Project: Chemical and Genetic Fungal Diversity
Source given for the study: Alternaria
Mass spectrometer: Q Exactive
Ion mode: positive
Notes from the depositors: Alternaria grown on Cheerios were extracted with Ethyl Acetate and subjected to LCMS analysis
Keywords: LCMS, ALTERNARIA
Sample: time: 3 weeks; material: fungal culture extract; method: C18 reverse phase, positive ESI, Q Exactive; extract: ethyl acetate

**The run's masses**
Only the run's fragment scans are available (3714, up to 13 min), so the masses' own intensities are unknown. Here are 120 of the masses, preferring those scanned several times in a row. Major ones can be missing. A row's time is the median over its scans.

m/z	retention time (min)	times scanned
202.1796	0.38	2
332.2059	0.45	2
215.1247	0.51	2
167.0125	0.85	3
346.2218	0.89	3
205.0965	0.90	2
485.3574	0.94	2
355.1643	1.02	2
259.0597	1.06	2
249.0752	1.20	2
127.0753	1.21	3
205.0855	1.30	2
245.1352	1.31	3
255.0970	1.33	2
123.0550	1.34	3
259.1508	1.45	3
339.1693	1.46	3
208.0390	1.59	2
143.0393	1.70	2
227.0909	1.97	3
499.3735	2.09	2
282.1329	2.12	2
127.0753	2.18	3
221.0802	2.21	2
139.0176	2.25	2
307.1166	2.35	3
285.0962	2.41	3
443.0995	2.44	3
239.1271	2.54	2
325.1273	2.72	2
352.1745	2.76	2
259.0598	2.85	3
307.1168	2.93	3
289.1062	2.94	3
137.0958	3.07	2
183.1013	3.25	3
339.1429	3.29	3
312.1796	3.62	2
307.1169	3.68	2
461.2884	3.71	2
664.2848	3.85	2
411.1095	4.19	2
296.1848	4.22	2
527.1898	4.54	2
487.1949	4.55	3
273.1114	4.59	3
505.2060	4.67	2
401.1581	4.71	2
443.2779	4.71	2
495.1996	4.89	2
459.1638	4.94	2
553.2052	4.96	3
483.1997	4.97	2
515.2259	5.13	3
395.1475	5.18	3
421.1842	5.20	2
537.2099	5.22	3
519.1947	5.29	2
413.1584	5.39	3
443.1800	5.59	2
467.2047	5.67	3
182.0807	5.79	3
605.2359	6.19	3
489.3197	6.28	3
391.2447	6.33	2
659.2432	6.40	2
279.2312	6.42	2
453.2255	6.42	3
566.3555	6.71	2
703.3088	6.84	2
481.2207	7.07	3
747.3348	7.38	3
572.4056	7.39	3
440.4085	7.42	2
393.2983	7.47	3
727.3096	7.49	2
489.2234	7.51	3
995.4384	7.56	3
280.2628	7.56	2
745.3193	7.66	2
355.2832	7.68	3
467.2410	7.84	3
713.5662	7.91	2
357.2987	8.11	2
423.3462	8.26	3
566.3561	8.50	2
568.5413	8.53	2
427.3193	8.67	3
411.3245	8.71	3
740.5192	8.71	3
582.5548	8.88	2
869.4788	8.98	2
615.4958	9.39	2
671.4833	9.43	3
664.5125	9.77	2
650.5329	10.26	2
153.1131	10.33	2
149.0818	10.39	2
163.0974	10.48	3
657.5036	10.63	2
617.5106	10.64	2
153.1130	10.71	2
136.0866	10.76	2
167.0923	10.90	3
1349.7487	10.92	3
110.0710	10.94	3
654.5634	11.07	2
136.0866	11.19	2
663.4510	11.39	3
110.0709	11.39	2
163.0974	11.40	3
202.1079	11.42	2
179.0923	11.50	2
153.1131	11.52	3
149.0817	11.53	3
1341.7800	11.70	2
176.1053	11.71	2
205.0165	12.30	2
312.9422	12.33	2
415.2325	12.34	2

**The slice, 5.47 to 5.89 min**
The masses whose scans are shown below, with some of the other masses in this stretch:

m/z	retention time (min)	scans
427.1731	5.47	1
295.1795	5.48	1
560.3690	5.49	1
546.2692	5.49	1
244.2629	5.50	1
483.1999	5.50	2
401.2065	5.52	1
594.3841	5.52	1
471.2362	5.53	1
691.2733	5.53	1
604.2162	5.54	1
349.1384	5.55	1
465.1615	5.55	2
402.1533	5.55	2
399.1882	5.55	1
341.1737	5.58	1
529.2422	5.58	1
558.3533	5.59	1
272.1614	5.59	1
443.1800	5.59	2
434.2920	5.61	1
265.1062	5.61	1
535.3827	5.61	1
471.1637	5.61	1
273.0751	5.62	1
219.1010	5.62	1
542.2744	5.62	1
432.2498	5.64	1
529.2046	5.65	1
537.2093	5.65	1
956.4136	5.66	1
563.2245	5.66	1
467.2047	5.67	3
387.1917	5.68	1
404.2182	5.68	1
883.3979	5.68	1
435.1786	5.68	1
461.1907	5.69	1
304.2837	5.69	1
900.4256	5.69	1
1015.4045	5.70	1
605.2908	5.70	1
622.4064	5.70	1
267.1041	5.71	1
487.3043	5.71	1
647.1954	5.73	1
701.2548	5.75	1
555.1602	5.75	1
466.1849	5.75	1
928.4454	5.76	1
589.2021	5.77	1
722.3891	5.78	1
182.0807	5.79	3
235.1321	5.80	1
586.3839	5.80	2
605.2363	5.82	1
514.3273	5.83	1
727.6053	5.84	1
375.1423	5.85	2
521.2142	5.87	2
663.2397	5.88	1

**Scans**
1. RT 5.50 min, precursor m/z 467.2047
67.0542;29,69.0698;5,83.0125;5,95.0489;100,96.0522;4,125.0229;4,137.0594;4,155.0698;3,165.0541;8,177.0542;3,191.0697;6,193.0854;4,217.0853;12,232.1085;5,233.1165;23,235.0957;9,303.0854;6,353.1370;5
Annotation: Ion formula C27H31O7+; adduct and structure open. Another ion of the same compound would help confirm this.
Fragment ions:
m/z 67.0542 C5H7+
m/z 69.0698 C5H9+
m/z 83.0125 C4H3O2+
m/z 95.0489 C6H7O+
m/z 125.0229 C6H5O3+
m/z 165.0541 C9H9O3+
m/z 191.0697 C11H11O3+
m/z 193.0854 C11H13O3+
m/z 217.0853 C13H13O3+
m/z 233.1165 C14H17O3+
m/z 235.0957 C13H15O4+
m/z 303.0854 C16H15O6+ (C11H16O lost)
m/z 353.1370 C21H21O5+ (C6H10O2 lost)

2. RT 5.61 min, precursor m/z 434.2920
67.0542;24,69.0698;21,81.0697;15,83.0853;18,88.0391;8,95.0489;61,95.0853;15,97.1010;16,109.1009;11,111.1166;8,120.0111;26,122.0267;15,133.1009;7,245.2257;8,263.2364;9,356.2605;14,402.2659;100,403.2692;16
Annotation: Likely formula C22H43NO5S ([M+H]+, ion C22H44NO5S+).
Fragment ions:
m/z 67.0542 C5H7+
m/z 69.0698 C5H9+
m/z 81.0697 C6H9+
m/z 83.0853 C6H11+
m/z 88.0391 C3H6NO2+
m/z 95.0489 C6H7O+
m/z 95.0853 C7H11+
m/z 97.1010 C7H13+
m/z 109.1009 C8H13+
m/z 111.1166 C8H15+
m/z 120.0111 C3H6NO2S+
m/z 122.0267 C3H8NO2S+
m/z 133.1009 C10H13+
m/z 263.2364 C18H31O+
m/z 356.2605 C20H38NO2S+ (C2H6O3 lost)
m/z 402.2659 C21H40NO4S+ (CH4O lost)

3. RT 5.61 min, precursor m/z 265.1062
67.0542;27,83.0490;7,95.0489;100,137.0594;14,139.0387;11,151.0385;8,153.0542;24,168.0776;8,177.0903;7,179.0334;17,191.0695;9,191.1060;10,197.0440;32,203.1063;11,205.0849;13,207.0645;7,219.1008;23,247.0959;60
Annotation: Ion formula C14H17O5+; adduct and structure open.
Fragment ions:
m/z 67.0542 C5H7+ (C9H10O5 lost)
m/z 83.0490 C5H7O+ (C9H10O4 lost)
m/z 95.0489 C6H7O+ (C8H10O4 lost)
m/z 137.0594 C8H9O2+ (C6H8O3 lost)
m/z 139.0387 C7H7O3+ (C7H10O2 lost)
m/z 151.0385 C8H7O3+ (C6H10O2 lost)
m/z 153.0542 C8H9O3+ (C6H8O2 lost)
m/z 177.0903 C11H13O2+ (C3H4O3 lost)
m/z 179.0334 C9H7O4+ (C5H10O lost)
m/z 191.0695 C11H11O3+ (C3H6O2 lost)
m/z 191.1060 C12H15O2+ (C2H2O3 lost)
m/z 197.0440 C9H9O5+ (C5H8 lost)
m/z 203.1063 C13H15O2+ (CH2O3 lost)
m/z 205.0849 C12H13O3+ (C2H4O2 lost)
m/z 207.0645 C11H11O4+ (C3H6O lost)
m/z 219.1008 C13H15O3+ (CH2O2 lost)
m/z 247.0959 C14H15O4+ (H2O lost)

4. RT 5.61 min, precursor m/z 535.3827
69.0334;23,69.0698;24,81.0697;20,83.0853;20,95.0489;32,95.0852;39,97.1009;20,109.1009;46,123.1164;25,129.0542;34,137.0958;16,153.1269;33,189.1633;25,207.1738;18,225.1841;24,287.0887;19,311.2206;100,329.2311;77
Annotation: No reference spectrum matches. No formula scored well. By mass alone: 153.1269 C10H17O+, 137.0958 C9H13O+, 129.0542 C6H9O3+, 123.1164 C9H15+, 109.1009 C8H13+, 97.1009 C7H13+, 95.0852 C7H11+, 95.0489 C6H7O+, 83.0853 C6H11+, 81.0697 C6H9+, 69.0698 C5H9+, 69.0334 C4H5O+.

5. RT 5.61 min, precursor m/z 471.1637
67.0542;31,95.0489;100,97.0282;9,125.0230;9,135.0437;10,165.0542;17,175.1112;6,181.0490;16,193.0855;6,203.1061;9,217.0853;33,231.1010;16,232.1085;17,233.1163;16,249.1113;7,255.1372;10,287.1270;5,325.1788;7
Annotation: Ion formula C25H27O9+; adduct and structure open.
Fragment ions:
m/z 67.0542 C5H7+
m/z 95.0489 C6H7O+
m/z 97.0282 C5H5O2+
m/z 125.0230 C6H5O3+
m/z 135.0437 C8H7O2+
m/z 165.0542 C9H9O3+
m/z 175.1112 C12H15O+
m/z 181.0490 C9H9O4+
m/z 193.0855 C11H13O3+
m/z 203.1061 C13H15O2+
m/z 217.0853 C13H13O3+
m/z 231.1010 C14H15O3+
m/z 232.1085 C14H16O3+•
m/z 233.1163 C14H17O3+
m/z 249.1113 C14H17O4+
m/z 255.1372 C17H19O2+
m/z 287.1270 C17H19O4+ (C8H8O5 lost)
m/z 325.1788 C21H25O3+ (C4H2O6 lost)

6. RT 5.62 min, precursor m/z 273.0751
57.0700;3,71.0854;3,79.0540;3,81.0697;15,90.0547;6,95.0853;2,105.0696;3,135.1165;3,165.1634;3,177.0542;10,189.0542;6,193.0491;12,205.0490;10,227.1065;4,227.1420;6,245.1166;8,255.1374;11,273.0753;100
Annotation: Likely formula C15H12O5 ([M+H]+, ion C15H13O5+).

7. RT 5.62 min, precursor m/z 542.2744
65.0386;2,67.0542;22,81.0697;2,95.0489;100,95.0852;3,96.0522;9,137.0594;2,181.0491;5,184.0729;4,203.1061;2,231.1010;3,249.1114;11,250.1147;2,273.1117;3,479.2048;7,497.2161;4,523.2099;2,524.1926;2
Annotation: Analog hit: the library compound | CC=CC=CC(=O)C1C(=O)C2(C)C(=O)C(C)(O)C1C(C1(C)OC(=O)C(C)C1=O)C2C(=O)C=CC=CC | [M+NH4]+ | delta +28.0313 | +C2H4. Likely C30H36O8, observed as [M+NH4]+. The link is tentative.
Fragment ions:
m/z 65.0386 C5H5+
m/z 67.0542 C5H7+
m/z 95.0489 C6H7O+
m/z 95.0852 C7H11+
m/z 203.1061 C13H15O2+
m/z 231.1010 C14H15O3+
m/z 273.1117 C16H17O4+

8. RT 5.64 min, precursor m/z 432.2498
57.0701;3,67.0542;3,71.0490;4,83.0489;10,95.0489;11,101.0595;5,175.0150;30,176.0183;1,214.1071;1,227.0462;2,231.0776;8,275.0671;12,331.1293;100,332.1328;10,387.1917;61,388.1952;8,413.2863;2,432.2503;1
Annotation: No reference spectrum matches. Candidate ion formulas, none certain: C21H39NO6P+ 0.48. Losses from the precursor: C2H7N to 387.1917. By mass alone: 95.0489 C6H7O+, 83.0489 C5H7O+.

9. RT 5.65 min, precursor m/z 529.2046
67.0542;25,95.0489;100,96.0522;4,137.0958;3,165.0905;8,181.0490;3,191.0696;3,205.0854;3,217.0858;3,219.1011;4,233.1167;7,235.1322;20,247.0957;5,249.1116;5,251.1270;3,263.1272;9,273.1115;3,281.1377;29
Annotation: Ion formula C28H33O10+; adduct and structure open.
Fragment ions:
m/z 67.0542 C5H7+
m/z 95.0489 C6H7O+
m/z 165.0905 C10H13O2+
m/z 233.1167 C14H17O3+
m/z 235.1322 C14H19O3+
m/z 247.0957 C14H15O4+
m/z 249.1116 C14H17O4+
m/z 263.1272 C15H19O4+
m/z 281.1377 C15H21O5+

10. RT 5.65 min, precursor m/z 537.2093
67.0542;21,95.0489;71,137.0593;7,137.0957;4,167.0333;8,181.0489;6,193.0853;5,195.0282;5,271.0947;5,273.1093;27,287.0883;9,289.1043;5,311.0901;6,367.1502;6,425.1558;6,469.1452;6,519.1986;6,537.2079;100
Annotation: Ion formula C30H33O9+; adduct and structure open.
Fragment ions:
m/z 67.0542 C5H7+
m/z 95.0489 C6H7O+
m/z 137.0593 C8H9O2+
m/z 137.0957 C9H13O+
m/z 167.0333 C8H7O4+
m/z 181.0489 C9H9O4+
m/z 193.0853 C11H13O3+
m/z 195.0282 C9H7O5+
m/z 271.0947 C16H15O4+
m/z 311.0901 C18H15O5+
m/z 519.1986 C30H31O8+ (H2O lost)
m/z 537.2079 precursor

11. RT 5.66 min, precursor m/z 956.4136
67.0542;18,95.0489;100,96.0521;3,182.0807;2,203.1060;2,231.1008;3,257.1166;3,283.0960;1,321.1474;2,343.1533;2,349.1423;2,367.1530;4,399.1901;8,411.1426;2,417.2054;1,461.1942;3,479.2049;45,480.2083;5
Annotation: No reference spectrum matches. No formula scored well. By mass alone: 95.0489 C6H7O+, 67.0542 C5H7+.

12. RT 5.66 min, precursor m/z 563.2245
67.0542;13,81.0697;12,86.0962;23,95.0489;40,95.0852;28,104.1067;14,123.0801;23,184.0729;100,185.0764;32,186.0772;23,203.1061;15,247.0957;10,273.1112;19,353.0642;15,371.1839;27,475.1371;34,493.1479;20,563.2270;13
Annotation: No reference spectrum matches. No formula scored well. By mass alone: 123.0801 C8H11O+, 104.1067 C5H14NO+, 95.0852 C7H11+, 95.0489 C6H7O+, 86.0962 C5H12N+, 81.0697 C6H9+, 67.0542 C5H7+.

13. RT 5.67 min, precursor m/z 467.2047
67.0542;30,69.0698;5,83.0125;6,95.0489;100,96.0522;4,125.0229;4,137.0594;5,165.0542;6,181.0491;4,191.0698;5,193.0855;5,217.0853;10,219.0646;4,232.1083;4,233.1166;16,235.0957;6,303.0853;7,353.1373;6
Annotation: Likely formula C27H30O7 ([M+H]+, ion C27H31O7+). A better scan would help confirm this.
Fragment ions:
m/z 67.0542 C5H7+
m/z 69.0698 C5H9+
m/z 83.0125 C4H3O2+
m/z 95.0489 C6H7O+
m/z 137.0594 C8H9O2+
m/z 165.0542 C9H9O3+
m/z 191.0698 C11H11O3+
m/z 193.0855 C11H13O3+
m/z 217.0853 C13H13O3+
m/z 233.1166 C14H17O3+
m/z 235.0957 C13H15O4+
m/z 303.0853 C16H15O6+ (C11H16O lost)
m/z 353.1373 C21H21O5+ (C6H10O2 lost)

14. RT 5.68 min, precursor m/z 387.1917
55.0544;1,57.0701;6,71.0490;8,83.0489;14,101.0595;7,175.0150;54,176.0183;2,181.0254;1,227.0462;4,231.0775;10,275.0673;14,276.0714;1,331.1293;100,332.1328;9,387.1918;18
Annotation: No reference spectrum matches. Candidate ion formulas, none certain: C19H32O6P+ 0.53; C24H28NaO3+ 0.09. Assuming C19H32O6P+: fragment formulas: 331.1293 C15H24O6P+, 275.0673 C11H16O6P+, 231.0775 C10H16O4P+, 175.0150 C6H8O4P+, 101.0595 C5H9O2+, 83.0489 C5H7O+, 71.0490 C4H7O+, 57.0701 C4H9+. Losses from the precursor: C4H8 to 331.1293.

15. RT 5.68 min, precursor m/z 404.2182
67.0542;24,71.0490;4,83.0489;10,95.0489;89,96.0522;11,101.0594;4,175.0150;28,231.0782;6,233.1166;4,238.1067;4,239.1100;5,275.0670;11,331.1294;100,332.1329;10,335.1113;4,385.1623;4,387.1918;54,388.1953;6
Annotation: Tentative composition C24H31NNaO3+. Another ion of the same compound would help confirm this.
Fragment ions:
m/z 67.0542 C5H7+
m/z 83.0489 C5H7O+
m/z 95.0489 C6H7O+
m/z 101.0594 C5H9O2+
m/z 231.0782 C15H12NaO+ (C9H19NO2 lost)
m/z 275.0670 C16H12NaO3+ (C8H19N lost)
m/z 331.1294 C20H20NaO3+ (C4H11N lost)
m/z 387.1918 C24H28NaO3+ (NH3 lost)

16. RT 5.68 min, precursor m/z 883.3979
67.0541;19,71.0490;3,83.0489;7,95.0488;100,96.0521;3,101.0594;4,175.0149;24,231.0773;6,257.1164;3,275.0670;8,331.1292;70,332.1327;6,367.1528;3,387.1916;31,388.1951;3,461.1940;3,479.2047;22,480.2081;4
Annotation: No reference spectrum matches. No formula scored well. By mass alone: 95.0488 C6H7O+, 83.0489 C5H7O+, 67.0541 C5H7+.

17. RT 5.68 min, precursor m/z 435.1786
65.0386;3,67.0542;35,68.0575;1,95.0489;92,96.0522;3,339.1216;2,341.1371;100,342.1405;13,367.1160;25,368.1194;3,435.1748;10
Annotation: Tentative composition C26H27O6+.
Fragment ions:
m/z 67.0542 C5H7+
m/z 95.0489 C6H7O+
m/z 341.1371 C20H21O5+ (C6H6O lost)
m/z 367.1160 C21H19O6+ (C5H8 lost)
m/z 435.1748 precursor

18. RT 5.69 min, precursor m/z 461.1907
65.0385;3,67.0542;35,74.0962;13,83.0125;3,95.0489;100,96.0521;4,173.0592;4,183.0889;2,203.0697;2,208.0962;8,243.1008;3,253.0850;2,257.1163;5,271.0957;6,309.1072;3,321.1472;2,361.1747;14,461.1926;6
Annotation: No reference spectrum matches. Candidate ion formulas, none certain: C23H29N2O8+ 0.86. If right, neutral C23H28N2O8, [M+H]+. Assuming C23H29N2O8+: assigned ions: 361.1747 C19H25N2O5+, 271.0957 C16H15O4+, 257.1163 C16H17O3+, 208.0962 C11H14NO3+, 95.0489 C6H7O+, 74.0962 C4H12N+, 67.0542 C5H7+.

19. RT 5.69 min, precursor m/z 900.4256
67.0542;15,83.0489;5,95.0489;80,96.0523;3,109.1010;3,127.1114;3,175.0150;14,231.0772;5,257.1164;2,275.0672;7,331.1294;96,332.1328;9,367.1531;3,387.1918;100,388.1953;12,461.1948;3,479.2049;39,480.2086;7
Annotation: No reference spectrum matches. No formula scored well. By mass alone: 95.0489 C6H7O+, 83.0489 C5H7O+, 67.0542 C5H7+.

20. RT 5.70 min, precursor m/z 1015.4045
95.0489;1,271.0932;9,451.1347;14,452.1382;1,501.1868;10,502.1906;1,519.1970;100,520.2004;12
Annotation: Ion formula C56H64NaO16+; adduct and structure open.
Fragment ions:
m/z 271.0932 C14H16NaO4+
m/z 451.1347 C23H24NaO8+
m/z 501.1868 C28H30NaO7+
m/z 519.1970 C28H32NaO8+

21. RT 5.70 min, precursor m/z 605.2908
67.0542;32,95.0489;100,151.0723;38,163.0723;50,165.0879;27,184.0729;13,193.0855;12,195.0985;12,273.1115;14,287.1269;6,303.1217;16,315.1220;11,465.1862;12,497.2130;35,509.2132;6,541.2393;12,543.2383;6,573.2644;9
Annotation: Tentative composition C30H46NaO11+.
Fragment ions:
m/z 67.0542 C5H7+
m/z 95.0489 C6H7O+
m/z 151.0723 C7H12NaO2+
m/z 163.0723 C8H12NaO2+
m/z 165.0879 C8H14NaO2+
m/z 193.0855 C11H13O3+
m/z 195.0985 C9H16NaO3+
m/z 273.1115 C16H17O4+
m/z 287.1269 C17H19O4+
m/z 303.1217 C17H19O5+
m/z 315.1220 C18H19O5+
m/z 573.2644 C29H42NaO10+ (CH4O lost)

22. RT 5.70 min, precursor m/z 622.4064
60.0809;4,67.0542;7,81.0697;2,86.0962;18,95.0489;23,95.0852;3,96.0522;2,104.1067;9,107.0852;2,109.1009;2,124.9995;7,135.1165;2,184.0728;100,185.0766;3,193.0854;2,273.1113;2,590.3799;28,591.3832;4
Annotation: Probably PC 23:1;O, C31H60NO9P, as [M+H]+.
Fragment ions:
m/z 60.0809 C3H10N+
m/z 67.0542 C5H7+
m/z 86.0962 C5H12N+
m/z 95.0489 C6H7O+
m/z 104.1067 C5H14NO+
m/z 124.9995 C2H6O4P+
m/z 184.0728 C5H15NO4P+
m/z 590.3799 C30H57NO8P+ (CH4O lost)

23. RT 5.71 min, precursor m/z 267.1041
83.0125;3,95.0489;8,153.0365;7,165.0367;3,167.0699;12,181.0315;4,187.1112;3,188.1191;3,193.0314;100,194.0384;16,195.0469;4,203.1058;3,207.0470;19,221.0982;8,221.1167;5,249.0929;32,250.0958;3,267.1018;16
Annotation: Ion formula C14H19O3S+; adduct and structure open.
Fragment ions:
m/z 95.0489 C6H7O+ (C8H12O2S lost)
m/z 153.0365 C8H9OS+ (C6H10O2 lost)
m/z 167.0699 C9H11O3+ (C5H8S lost)
m/z 181.0315 C9H9O2S+ (C5H10O lost)
m/z 193.0314 C10H9O2S+ (C4H10O lost)
m/z 194.0384 C10H10O2S+•
m/z 207.0470 C11H11O2S+ (C3H8O lost)
m/z 221.0982 C13H17OS+ (CH2O2 lost)
m/z 221.1167 C13H17O3+ (CH2S lost)
m/z 249.0929 C14H17O2S+ (H2O lost)
m/z 267.1018 precursor

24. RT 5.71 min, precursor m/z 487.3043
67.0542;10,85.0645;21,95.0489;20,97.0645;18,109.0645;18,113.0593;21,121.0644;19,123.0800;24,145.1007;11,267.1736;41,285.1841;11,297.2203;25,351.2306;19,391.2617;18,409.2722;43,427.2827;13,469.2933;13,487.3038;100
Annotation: Ion formula C29H43O6+; adduct and structure open.
Fragment ions:
m/z 67.0542 C5H7+
m/z 85.0645 C5H9O+
m/z 95.0489 C6H7O+
m/z 97.0645 C6H9O+
m/z 109.0645 C7H9O+
m/z 113.0593 C6H9O2+
m/z 121.0644 C8H9O+
m/z 123.0800 C8H11O+
m/z 145.1007 C11H13+
m/z 267.1736 C19H23O+
m/z 285.1841 C19H25O2+
m/z 297.2203 C21H29O+ (C8H14O5 lost)
m/z 351.2306 C24H31O2+ (C5H12O4 lost)
m/z 391.2617 C27H35O2+
m/z 409.2722 C27H37O3+ (C2H6O3 lost)
m/z 427.2827 C27H39O4+ (C2H4O2 lost)
m/z 469.2933 C29H41O5+ (H2O lost)
m/z 487.3038 precursor

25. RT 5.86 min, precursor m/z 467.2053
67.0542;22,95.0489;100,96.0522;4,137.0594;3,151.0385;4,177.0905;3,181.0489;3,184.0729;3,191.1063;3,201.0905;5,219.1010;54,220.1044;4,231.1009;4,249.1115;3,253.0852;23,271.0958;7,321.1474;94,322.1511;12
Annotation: Likely formula C27H30O7 ([M+H]+, ion C27H31O7+).
Fragment ions:
m/z 67.0542 C5H7+
m/z 95.0489 C6H7O+
m/z 151.0385 C8H7O3+
m/z 201.0905 C13H13O2+
m/z 219.1010 C13H15O3+
m/z 253.0852 C16H13O3+
m/z 271.0958 C16H15O4+ (C11H16O3 lost)
m/z 321.1474 C21H21O3+ (C6H10O4 lost)

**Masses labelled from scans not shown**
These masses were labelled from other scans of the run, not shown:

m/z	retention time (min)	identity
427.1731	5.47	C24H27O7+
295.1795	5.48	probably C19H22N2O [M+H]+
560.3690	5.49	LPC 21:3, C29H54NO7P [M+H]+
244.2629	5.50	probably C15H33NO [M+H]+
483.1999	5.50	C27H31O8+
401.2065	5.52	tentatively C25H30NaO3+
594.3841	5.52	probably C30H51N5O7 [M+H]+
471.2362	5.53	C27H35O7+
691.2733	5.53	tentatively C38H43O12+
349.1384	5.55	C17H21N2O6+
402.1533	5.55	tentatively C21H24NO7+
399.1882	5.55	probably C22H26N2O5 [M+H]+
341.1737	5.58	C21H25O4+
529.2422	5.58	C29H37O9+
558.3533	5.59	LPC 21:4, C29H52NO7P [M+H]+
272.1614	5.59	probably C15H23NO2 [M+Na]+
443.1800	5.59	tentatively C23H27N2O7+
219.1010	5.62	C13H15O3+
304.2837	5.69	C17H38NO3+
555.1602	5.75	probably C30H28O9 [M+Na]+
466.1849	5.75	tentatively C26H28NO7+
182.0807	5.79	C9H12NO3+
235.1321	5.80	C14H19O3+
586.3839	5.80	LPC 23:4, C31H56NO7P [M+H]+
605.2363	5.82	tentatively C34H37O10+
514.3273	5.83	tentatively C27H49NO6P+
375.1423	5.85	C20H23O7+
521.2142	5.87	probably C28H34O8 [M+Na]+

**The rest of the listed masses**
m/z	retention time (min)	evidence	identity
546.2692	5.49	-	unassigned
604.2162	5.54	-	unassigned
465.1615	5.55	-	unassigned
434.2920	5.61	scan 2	probably C22H43NO5S [M+H]+
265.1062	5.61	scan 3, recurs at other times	C14H17O5+ (perhaps background, or a peak's tail)
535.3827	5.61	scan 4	unassigned
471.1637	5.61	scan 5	C25H27O9+
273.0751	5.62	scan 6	probably C15H12O5 [M+H]+
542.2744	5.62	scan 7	probably C30H36O8 [M+NH4]+
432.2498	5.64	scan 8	unassigned
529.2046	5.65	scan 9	C28H33O10+
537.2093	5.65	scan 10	C30H33O9+
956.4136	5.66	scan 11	unassigned
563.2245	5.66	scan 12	unassigned
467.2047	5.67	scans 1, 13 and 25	probably C27H30O7 [M+H]+
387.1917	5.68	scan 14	unassigned
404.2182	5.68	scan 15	tentatively C24H31NNaO3+
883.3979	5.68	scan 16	unassigned
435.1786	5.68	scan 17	tentatively C26H27O6+
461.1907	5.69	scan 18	unassigned
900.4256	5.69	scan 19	unassigned
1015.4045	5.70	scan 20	C56H64NaO16+
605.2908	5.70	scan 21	tentatively C30H46NaO11+
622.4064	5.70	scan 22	likely PC 23:1;O, C31H60NO9P [M+H]+
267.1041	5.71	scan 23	C14H19O3S+
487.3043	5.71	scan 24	C29H43O6+
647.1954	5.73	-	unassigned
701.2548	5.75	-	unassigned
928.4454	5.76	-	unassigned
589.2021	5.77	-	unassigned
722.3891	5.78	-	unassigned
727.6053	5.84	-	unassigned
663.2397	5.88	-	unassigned